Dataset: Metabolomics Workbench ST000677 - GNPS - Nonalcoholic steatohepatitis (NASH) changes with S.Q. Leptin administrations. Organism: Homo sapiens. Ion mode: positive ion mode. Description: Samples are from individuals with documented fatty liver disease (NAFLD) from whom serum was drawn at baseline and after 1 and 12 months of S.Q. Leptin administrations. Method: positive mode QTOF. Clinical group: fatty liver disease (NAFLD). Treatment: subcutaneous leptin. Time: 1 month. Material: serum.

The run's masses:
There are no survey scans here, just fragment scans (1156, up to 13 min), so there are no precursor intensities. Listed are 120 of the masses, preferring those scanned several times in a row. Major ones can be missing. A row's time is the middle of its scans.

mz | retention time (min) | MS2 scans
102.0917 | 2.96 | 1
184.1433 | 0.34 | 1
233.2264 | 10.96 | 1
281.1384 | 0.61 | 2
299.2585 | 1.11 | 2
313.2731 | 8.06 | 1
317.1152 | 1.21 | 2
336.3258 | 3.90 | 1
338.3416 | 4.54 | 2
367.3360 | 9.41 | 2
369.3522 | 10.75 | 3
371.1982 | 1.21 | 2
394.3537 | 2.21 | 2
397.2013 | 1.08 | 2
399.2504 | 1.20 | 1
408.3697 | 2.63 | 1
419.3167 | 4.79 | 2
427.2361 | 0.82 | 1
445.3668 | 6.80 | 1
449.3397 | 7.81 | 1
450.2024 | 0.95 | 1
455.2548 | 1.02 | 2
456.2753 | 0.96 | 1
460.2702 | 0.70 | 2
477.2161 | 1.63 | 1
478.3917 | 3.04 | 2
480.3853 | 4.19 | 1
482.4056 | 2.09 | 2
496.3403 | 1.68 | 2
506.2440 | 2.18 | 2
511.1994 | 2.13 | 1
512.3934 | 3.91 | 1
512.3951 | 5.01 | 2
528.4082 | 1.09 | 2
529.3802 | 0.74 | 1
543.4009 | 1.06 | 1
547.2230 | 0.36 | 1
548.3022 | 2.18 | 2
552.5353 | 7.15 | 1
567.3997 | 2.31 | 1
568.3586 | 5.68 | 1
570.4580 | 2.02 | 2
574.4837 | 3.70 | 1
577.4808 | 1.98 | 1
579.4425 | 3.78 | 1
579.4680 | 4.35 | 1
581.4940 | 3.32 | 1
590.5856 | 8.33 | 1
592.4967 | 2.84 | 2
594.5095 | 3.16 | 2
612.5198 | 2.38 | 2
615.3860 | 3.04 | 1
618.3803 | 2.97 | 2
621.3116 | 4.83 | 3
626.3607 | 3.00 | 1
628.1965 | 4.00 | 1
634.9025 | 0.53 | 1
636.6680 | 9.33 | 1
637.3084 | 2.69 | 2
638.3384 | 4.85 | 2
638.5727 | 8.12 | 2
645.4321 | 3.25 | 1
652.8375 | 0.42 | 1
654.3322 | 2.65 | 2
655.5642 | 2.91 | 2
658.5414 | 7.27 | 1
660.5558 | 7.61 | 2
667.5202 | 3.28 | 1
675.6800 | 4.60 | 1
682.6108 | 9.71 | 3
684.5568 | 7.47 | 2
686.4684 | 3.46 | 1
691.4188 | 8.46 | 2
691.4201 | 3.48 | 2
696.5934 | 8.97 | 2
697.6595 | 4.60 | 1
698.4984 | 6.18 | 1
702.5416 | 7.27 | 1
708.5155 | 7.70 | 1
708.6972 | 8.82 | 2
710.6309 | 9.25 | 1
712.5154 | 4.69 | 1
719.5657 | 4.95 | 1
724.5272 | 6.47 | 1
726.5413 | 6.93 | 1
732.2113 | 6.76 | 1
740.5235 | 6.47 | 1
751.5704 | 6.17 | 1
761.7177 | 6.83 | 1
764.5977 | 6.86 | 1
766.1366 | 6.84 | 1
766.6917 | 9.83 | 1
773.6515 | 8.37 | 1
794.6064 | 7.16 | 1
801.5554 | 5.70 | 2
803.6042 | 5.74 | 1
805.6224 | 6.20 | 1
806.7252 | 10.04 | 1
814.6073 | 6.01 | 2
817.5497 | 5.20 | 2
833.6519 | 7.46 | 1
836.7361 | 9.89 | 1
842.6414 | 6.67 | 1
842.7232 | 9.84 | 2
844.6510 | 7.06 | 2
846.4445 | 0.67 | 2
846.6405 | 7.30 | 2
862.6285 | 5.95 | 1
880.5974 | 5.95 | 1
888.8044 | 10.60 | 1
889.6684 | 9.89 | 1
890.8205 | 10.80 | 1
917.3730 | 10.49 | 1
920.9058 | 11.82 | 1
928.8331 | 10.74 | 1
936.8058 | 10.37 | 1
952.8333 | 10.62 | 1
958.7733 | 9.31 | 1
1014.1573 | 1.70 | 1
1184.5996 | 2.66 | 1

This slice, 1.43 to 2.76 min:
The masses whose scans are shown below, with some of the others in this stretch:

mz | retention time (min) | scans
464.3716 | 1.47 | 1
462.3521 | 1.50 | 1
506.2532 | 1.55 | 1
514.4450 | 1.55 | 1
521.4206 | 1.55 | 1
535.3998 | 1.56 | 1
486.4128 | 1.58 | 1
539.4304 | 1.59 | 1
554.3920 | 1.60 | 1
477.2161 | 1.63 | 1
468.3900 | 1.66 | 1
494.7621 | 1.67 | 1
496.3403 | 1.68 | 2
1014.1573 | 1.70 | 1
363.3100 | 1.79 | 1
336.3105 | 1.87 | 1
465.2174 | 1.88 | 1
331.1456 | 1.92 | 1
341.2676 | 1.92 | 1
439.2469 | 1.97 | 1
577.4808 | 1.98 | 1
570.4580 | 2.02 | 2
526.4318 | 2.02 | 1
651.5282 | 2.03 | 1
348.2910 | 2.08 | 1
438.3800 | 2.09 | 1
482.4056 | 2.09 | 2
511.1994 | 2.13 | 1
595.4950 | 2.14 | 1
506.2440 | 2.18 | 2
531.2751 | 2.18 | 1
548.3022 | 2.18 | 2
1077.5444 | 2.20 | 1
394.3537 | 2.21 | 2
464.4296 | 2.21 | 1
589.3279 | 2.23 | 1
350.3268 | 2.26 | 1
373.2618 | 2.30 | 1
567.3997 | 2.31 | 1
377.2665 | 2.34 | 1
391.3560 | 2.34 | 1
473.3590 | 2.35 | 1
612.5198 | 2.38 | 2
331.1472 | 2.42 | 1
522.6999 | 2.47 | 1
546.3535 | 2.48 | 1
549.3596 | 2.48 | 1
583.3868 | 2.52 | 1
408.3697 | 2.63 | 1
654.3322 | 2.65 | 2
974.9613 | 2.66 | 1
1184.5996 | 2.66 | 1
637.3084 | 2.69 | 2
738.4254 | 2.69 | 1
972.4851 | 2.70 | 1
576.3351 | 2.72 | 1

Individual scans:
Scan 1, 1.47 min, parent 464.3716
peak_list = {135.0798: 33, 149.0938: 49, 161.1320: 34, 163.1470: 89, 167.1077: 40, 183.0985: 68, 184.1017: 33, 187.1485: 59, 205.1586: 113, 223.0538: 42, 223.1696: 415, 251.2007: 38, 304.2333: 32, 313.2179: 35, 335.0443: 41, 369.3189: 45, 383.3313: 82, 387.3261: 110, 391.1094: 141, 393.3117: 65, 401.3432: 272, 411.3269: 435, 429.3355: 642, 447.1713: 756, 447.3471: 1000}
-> Ion C28H50NO4+, likely [M+NH4]+ of C28H46O4; structure open.
Fragment ions: m/z 163.1470 C12H19+; m/z 187.1485 C14H19+; m/z 205.1586 C14H21O+; m/z 223.1696 C14H23O2+; m/z 383.3313 C27H43O+; m/z 387.3261 C26H43O2+ loss of C2H7NO2; m/z 401.3432 C27H45O2+ loss of CH5NO2; m/z 411.3269 C28H43O2+ loss of 2 H2O + NH3; m/z 429.3355 C28H45O3+ loss of H2O + NH3; m/z 447.3471 C28H47O4+ loss of NH3

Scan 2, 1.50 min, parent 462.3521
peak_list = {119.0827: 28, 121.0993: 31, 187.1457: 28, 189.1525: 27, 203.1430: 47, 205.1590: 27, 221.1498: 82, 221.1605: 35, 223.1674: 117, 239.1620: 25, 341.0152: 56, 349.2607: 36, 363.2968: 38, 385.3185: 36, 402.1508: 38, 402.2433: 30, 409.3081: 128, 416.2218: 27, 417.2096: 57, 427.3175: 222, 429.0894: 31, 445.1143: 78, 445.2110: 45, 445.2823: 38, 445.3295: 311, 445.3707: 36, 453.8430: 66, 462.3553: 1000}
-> Tentative formulas, best first: C23H48N3O6+ 0.09.

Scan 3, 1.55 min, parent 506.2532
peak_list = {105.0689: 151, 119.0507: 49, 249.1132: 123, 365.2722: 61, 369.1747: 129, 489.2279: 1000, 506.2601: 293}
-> Tentative composition C30H36NO6+.
Fragment ions: m/z 105.0689 C8H9+; m/z 249.1132 C14H17O4+; m/z 489.2279 C30H33O6+ loss of NH3

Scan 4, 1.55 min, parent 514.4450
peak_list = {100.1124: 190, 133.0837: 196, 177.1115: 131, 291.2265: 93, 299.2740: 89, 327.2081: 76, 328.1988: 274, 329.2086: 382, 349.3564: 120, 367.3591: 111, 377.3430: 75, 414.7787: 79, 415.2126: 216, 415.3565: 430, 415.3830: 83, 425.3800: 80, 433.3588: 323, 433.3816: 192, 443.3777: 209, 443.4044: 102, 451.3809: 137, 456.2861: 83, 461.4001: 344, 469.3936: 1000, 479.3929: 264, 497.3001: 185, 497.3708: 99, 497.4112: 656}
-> Fragments with one fitting formula: 100.1124 C6H14N+.

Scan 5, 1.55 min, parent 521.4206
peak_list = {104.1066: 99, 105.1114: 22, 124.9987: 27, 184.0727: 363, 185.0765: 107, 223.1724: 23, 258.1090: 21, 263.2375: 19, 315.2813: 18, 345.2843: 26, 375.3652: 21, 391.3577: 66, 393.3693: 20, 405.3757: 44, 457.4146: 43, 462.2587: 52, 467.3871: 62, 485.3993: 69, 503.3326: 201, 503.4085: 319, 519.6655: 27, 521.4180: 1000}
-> Mass differences fit H2O to 503.4085, 2 H2O to 485.3993, 3 H2O to 467.3871. Fragments with one fitting formula: 104.1066 C5H14NO+. Often a marker: 104.1066 (choline); isomers are possible.

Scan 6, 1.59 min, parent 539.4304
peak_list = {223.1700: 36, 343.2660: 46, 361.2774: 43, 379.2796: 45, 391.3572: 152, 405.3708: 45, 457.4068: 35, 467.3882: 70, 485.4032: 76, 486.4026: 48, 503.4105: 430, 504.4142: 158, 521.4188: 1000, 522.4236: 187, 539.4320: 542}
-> Ion C32H59O6+, likely [M+H]+ of C32H58O6; structure open.
Possible structures for C32H58O6 [M+H]+ (probability): 0.11 13,20-dioxodotriacontanedioic acid, O=C(O)CCCCCCCCCCCC(=O)CCCCCCC(=O)CCCCCCCCCCCC(=O)O; 0.89 none of these
Fragment ions: m/z 391.3572 C26H47O2+; m/z 405.3708 C27H49O2+; m/z 467.3882 C32H51O2+; m/z 503.4105 C32H55O4+ loss of 2 H2O; m/z 521.4188 C32H57O5+ loss of H2O; m/z 539.4320 precursor

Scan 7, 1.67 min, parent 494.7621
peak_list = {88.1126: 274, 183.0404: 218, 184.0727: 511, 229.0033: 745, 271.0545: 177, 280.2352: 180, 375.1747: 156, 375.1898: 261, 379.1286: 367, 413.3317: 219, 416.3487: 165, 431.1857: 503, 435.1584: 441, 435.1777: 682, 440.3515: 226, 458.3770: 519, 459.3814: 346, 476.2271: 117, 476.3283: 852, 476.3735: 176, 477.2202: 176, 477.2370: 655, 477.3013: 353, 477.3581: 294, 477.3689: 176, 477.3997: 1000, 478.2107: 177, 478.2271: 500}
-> Fragments with one fitting formula: 88.1126 C5H14N+.

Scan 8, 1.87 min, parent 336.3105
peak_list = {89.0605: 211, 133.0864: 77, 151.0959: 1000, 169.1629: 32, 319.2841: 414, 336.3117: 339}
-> [M+NH4]+ of C18H38O4; probably Triethylene Glycol Monododecyl Ether, CCCCCCCCCCCCOCCOCCOCCO or a near isomer. Likely class: Organooxygen compounds.
Fragment ions: m/z 151.0959 C6H15O4+; m/z 319.2841 C18H39O4+ loss of NH3; m/z 336.3117 precursor

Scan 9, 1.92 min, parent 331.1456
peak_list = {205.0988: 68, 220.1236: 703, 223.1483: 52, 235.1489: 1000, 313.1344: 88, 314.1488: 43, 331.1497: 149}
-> Tentative formulas, best first: C18H20FN2O3+ 0.75. If right, neutral C18H19FN2O3, [M+H]+. Under C18H20FN2O3+: peaks explained: 313.1344 C18H18FN2O2+, 235.1489 C15H20FO+, 205.0988 C8H14FN2O3+.

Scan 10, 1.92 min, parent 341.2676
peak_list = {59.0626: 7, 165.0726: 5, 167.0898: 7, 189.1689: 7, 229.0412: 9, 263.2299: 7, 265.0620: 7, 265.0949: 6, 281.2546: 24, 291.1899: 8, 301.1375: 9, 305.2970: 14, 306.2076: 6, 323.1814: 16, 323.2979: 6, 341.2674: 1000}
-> Elutes with scan 8, and the two masses fit one molecule, C18H38O4, as [M+NH4]+ there and [M+Na]+ here. So this ion is probably C18H38NaO4+.

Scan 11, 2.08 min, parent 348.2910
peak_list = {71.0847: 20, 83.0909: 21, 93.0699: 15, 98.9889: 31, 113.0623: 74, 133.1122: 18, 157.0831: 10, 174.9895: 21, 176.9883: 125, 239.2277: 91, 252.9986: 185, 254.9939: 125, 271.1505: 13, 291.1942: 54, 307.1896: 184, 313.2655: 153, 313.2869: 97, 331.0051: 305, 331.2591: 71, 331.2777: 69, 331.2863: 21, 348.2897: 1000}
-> Tentative composition C22H38NO2+.

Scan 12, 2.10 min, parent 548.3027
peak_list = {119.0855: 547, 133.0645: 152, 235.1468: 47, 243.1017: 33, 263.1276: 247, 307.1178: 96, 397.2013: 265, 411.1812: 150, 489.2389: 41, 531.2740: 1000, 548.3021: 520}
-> Ion C33H42NO6+, likely [M+NH4]+ of C33H38O6; structure open.
Fragment ions: m/z 119.0855 C9H11+; m/z 133.0645 C9H9O+; m/z 235.1468 C18H19+; m/z 263.1276 C15H19O4+; m/z 307.1178 C16H19O6+; m/z 397.2013 C24H29O5+; m/z 411.1812 C24H27O6+; m/z 531.2740 C33H39O6+ loss of NH3; m/z 548.3021 precursor

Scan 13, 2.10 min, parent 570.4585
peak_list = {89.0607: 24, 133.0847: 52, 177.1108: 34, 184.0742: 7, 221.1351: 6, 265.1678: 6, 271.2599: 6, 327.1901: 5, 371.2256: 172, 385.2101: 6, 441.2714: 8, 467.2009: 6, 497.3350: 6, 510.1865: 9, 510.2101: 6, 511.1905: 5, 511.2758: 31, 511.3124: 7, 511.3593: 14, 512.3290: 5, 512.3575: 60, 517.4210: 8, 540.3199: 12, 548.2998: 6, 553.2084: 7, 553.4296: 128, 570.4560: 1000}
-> Ion C29H64NO9+, likely [M+NH4]+ of C29H60O9; structure open. A better scan would help confirm this.
Possible structures for C29H60O9 [M+NH4]+ (probability): 0.19 CCCCCCCCCCCC(C)OCCOCCOCCOCCOCCOCCOCCOCCO; 0.05 CCCCCCCCCCCCCOCCOCCOCCOCCOCCOCCOCCOCCO; 0.76 none of these
Fragment ions: m/z 371.2256 C16H35O9+; m/z 553.4296 C29H61O9+ loss of NH3; m/z 570.4560 precursor

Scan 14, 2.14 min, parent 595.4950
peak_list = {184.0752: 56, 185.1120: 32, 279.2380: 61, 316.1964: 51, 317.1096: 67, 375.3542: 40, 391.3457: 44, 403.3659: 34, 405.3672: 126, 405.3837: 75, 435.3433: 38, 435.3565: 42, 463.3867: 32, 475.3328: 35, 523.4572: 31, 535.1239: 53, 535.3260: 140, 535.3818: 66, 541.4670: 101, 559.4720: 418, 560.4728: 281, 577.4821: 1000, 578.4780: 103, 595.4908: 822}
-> Ion C36H67O6+, likely [M+H]+ of C36H66O6; structure open. A better scan would help confirm this.
Fragment ions: m/z 559.4720 C36H63O4+ loss of 2 H2O; m/z 577.4821 C36H65O5+ loss of H2O; m/z 595.4908 precursor

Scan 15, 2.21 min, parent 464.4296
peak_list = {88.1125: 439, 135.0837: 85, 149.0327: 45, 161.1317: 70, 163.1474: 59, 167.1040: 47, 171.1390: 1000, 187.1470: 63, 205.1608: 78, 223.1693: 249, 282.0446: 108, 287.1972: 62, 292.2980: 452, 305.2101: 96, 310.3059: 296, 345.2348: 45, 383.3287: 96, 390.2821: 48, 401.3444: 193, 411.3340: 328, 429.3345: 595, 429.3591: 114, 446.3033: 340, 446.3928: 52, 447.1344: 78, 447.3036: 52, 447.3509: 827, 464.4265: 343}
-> Fragments with one fitting formula: 163.1474 C12H19+, 161.1317 C12H17+, 88.1125 C5H14N+.

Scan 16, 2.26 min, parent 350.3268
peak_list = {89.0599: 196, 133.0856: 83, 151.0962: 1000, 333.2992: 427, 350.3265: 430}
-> Tentatively 2-[2-(2-tridecoxyethoxy)ethoxy]ethanol, CCCCCCCCCCCCCOCCOCCOCCO or a related isomer (C19H40O4, [M+NH4]+). Likely class: Organooxygen compounds.
Fragment ions: m/z 151.0962 C6H15O4+; m/z 333.2992 C19H41O4+ loss of NH3; m/z 350.3265 precursor

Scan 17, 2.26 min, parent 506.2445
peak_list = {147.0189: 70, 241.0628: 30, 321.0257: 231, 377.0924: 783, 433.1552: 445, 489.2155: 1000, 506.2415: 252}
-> Ion C23H42NO7P2+, likely [M+NH4]+ of C23H38O7P2; structure open.
Possible structures for C23H38O7P2 [M+NH4]+ (probability): 0.18 CC(C)(C)c1cc(C(C)(C)C)c(OP2OCC3(CO2)COP(=O)(O)OC3)c(C(C)(C)C)c1 (in silico); 0.82 none of these
Fragment ions: m/z 377.0924 C15H23O7P2+; m/z 433.1552 C19H31O7P2+ loss of C4H11N; m/z 489.2155 C23H39O7P2+ loss of NH3; m/z 506.2415 precursor

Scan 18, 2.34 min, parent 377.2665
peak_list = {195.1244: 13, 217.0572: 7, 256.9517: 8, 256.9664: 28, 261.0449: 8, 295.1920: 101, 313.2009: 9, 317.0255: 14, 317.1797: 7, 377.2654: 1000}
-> Appears at about the same time as scan 16, and together they fit one molecule, C19H40O4, as [M+NH4]+ there and [M+2Na-H]+ here. Going by this scan only: Composition C21H38NaO4+; not identified further. Another ion of the same compound would help confirm this.

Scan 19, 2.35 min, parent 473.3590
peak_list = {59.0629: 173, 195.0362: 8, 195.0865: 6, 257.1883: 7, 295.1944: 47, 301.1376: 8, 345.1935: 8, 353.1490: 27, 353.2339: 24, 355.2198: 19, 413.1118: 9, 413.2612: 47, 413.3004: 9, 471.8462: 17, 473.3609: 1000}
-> Tentative composition C28H50NaO4+. Another ion of the same compound would help confirm this.

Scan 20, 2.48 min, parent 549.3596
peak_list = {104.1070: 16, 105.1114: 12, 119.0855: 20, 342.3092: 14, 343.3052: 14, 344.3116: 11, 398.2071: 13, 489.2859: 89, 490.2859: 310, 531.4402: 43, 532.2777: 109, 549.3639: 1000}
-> Mass differences fit C3H9N to 490.2859. Fragments with one fitting formula: 119.0855 C9H11+, 104.1070 C5H14NO+.

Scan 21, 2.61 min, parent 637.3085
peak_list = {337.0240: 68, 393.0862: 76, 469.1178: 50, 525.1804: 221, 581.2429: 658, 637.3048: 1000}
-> Tentative composition C33H51O8P2+. Another ion of the same compound would help confirm this.
Fragment ions: m/z 393.0862 C15H23O8P2+; m/z 469.1178 C21H27O8P2+; m/z 525.1804 C25H35O8P2+; m/z 581.2429 C29H43O8P2+ loss of C4H8; m/z 637.3048 precursor

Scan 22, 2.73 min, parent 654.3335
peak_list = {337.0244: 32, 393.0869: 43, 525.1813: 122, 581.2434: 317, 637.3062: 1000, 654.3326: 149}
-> [M+NH4]+ of C33H50O8P2; best candidate, uncertain: CC(C)(C)c1ccc(OP2(=O)OCC3(CO2)COP(=O)(Oc2ccc(C(C)(C)C)cc2C(C)(C)C)OC3)c(C(C)(C)C)c1.
Possible structures for C33H50O8P2 [M+NH4]+ (probability): 0.63 CC(C)(C)c1ccc(OP2(=O)OCC3(CO2)COP(=O)(Oc2ccc(C(C)(C)C)cc2C(C)(C)C)OC3)c(C(C)(C)C)c1; 0.37 none of these
Fragment ions: m/z 393.0869 C15H23O8P2+; m/z 525.1813 C25H35O8P2+; m/z 581.2434 C29H43O8P2+ loss of C4H11N; m/z 637.3062 C33H51O8P2+ loss of NH3; m/z 654.3326 precursor

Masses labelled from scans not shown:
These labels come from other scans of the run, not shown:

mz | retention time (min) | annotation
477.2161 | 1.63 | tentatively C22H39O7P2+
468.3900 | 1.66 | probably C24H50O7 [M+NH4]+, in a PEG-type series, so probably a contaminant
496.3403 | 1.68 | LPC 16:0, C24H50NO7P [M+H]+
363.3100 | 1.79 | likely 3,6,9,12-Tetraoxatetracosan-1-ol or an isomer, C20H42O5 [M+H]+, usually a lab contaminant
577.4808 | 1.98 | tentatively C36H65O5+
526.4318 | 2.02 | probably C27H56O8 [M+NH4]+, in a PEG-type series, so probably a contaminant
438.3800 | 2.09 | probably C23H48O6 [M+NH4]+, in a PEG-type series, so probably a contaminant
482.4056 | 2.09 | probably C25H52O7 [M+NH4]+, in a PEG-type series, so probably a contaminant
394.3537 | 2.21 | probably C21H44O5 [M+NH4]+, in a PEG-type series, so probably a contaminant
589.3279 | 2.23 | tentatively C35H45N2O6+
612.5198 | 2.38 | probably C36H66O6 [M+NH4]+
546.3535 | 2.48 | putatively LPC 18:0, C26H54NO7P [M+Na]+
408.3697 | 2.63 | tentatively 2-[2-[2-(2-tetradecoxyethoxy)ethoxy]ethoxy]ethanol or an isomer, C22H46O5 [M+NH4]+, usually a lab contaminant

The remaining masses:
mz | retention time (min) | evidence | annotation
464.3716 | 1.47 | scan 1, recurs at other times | probably C28H46O4 [M+NH4]+ (perhaps background, or a peak's tail)
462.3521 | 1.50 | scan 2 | no label
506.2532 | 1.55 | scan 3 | tentatively C30H36NO6+
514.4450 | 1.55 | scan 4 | no label
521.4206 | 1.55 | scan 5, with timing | probably [M+H-H2O]+ of the molecule that gives 539.4304 (C32H58O6)
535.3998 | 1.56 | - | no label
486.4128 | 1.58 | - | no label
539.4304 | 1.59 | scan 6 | probably C32H58O6 [M+H]+
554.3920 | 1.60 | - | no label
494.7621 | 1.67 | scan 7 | no label
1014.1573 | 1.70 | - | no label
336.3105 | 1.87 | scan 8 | likely Triethylene Glycol Monododecyl Ether or an isomer, C18H38O4 [M+NH4]+, usually a lab contaminant
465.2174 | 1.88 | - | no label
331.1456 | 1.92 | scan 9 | no label
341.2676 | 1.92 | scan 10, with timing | probably [M+Na]+ of the molecule that gives 336.3105 (likely Triethylene Glycol Monododecyl Ether or an isomer), usually a lab contaminant
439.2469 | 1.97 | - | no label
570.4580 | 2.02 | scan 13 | probably C29H60O9 [M+NH4]+, in a PEG-type series, so probably a contaminant
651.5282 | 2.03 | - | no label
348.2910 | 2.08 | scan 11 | tentatively C22H38NO2+
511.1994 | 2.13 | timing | probably [M+Na]+ of the molecule that gives 506.2440 (C23H38O7P2)
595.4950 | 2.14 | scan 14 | probably C36H66O6 [M+H]+
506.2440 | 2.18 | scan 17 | probably C23H38O7P2 [M+NH4]+
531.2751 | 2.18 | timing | probably [M+H]+ of the molecule that gives 548.3022 (C33H38O6)
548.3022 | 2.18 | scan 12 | probably C33H38O6 [M+NH4]+
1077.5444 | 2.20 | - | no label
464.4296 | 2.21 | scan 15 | no label
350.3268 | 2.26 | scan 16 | tentatively 2-[2-(2-tridecoxyethoxy)ethoxy]ethanol or an isomer, C19H40O4 [M+NH4]+, usually a lab contaminant
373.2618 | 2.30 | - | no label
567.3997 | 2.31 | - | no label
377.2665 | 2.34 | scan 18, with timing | probably C21H38NaO4+, though it may just be [M+2Na-H]+ of the molecule that gives 350.3268 (tentatively 2-[2-(2-tridecoxyethoxy)ethoxy]ethanol or an isomer), usually a lab contaminant
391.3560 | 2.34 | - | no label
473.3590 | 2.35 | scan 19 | tentatively C28H50NaO4+
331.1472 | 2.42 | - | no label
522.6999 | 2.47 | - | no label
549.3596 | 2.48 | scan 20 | no label
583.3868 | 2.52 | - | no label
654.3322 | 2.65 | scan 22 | tentatively CC(C)(C)c1ccc(OP2(=O)OCC3(CO2)COP(=O)(Oc2ccc(C(C)(C)C)cc2C(C)(C)C)OC3)c(C(C)(C)C)c1, C33H50O8P2 [M+NH4]+, usually a lab contaminant
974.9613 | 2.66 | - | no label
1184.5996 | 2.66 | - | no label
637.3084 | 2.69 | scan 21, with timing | probably [M+H]+ of the molecule that gives 654.3322 (C33H50O8P2), usually a lab contaminant
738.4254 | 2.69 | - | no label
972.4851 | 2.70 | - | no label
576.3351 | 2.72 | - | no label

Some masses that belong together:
- At 1.59 min, 2 masses probably come from one molecule, C32H58O6: 539.4304 [M+H]+ and 521.4206 [M+H-H2O]+.
- At 1.87 min, 2 masses probably come from one molecule, likely Triethylene Glycol Monododecyl Ether or an isomer (C18H38O4), usually a lab contaminant: 336.3105 [M+NH4]+ and 341.2676 [M+Na]+.
- At 2.18 min, 2 masses probably come from one molecule, C23H38O7P2: 506.2440 [M+NH4]+ and 511.1994 [M+Na]+.
- At 2.18 min, 2 masses probably come from one molecule, C33H38O6: 548.3022 [M+NH4]+ and 531.2751 [M+H]+.
- At 2.65 min, 2 masses probably come from one molecule, tentatively CC(C)(C)c1ccc(OP2(=O)OCC3(CO2)COP(=O)(Oc2ccc(C(C)(C)C)cc2C(C)(C)C)OC3)c(C(C)(C)C)c1 (C33H50O8P2), usually a lab contaminant: 654.3322 [M+NH4]+ and 637.3084 [M+H]+.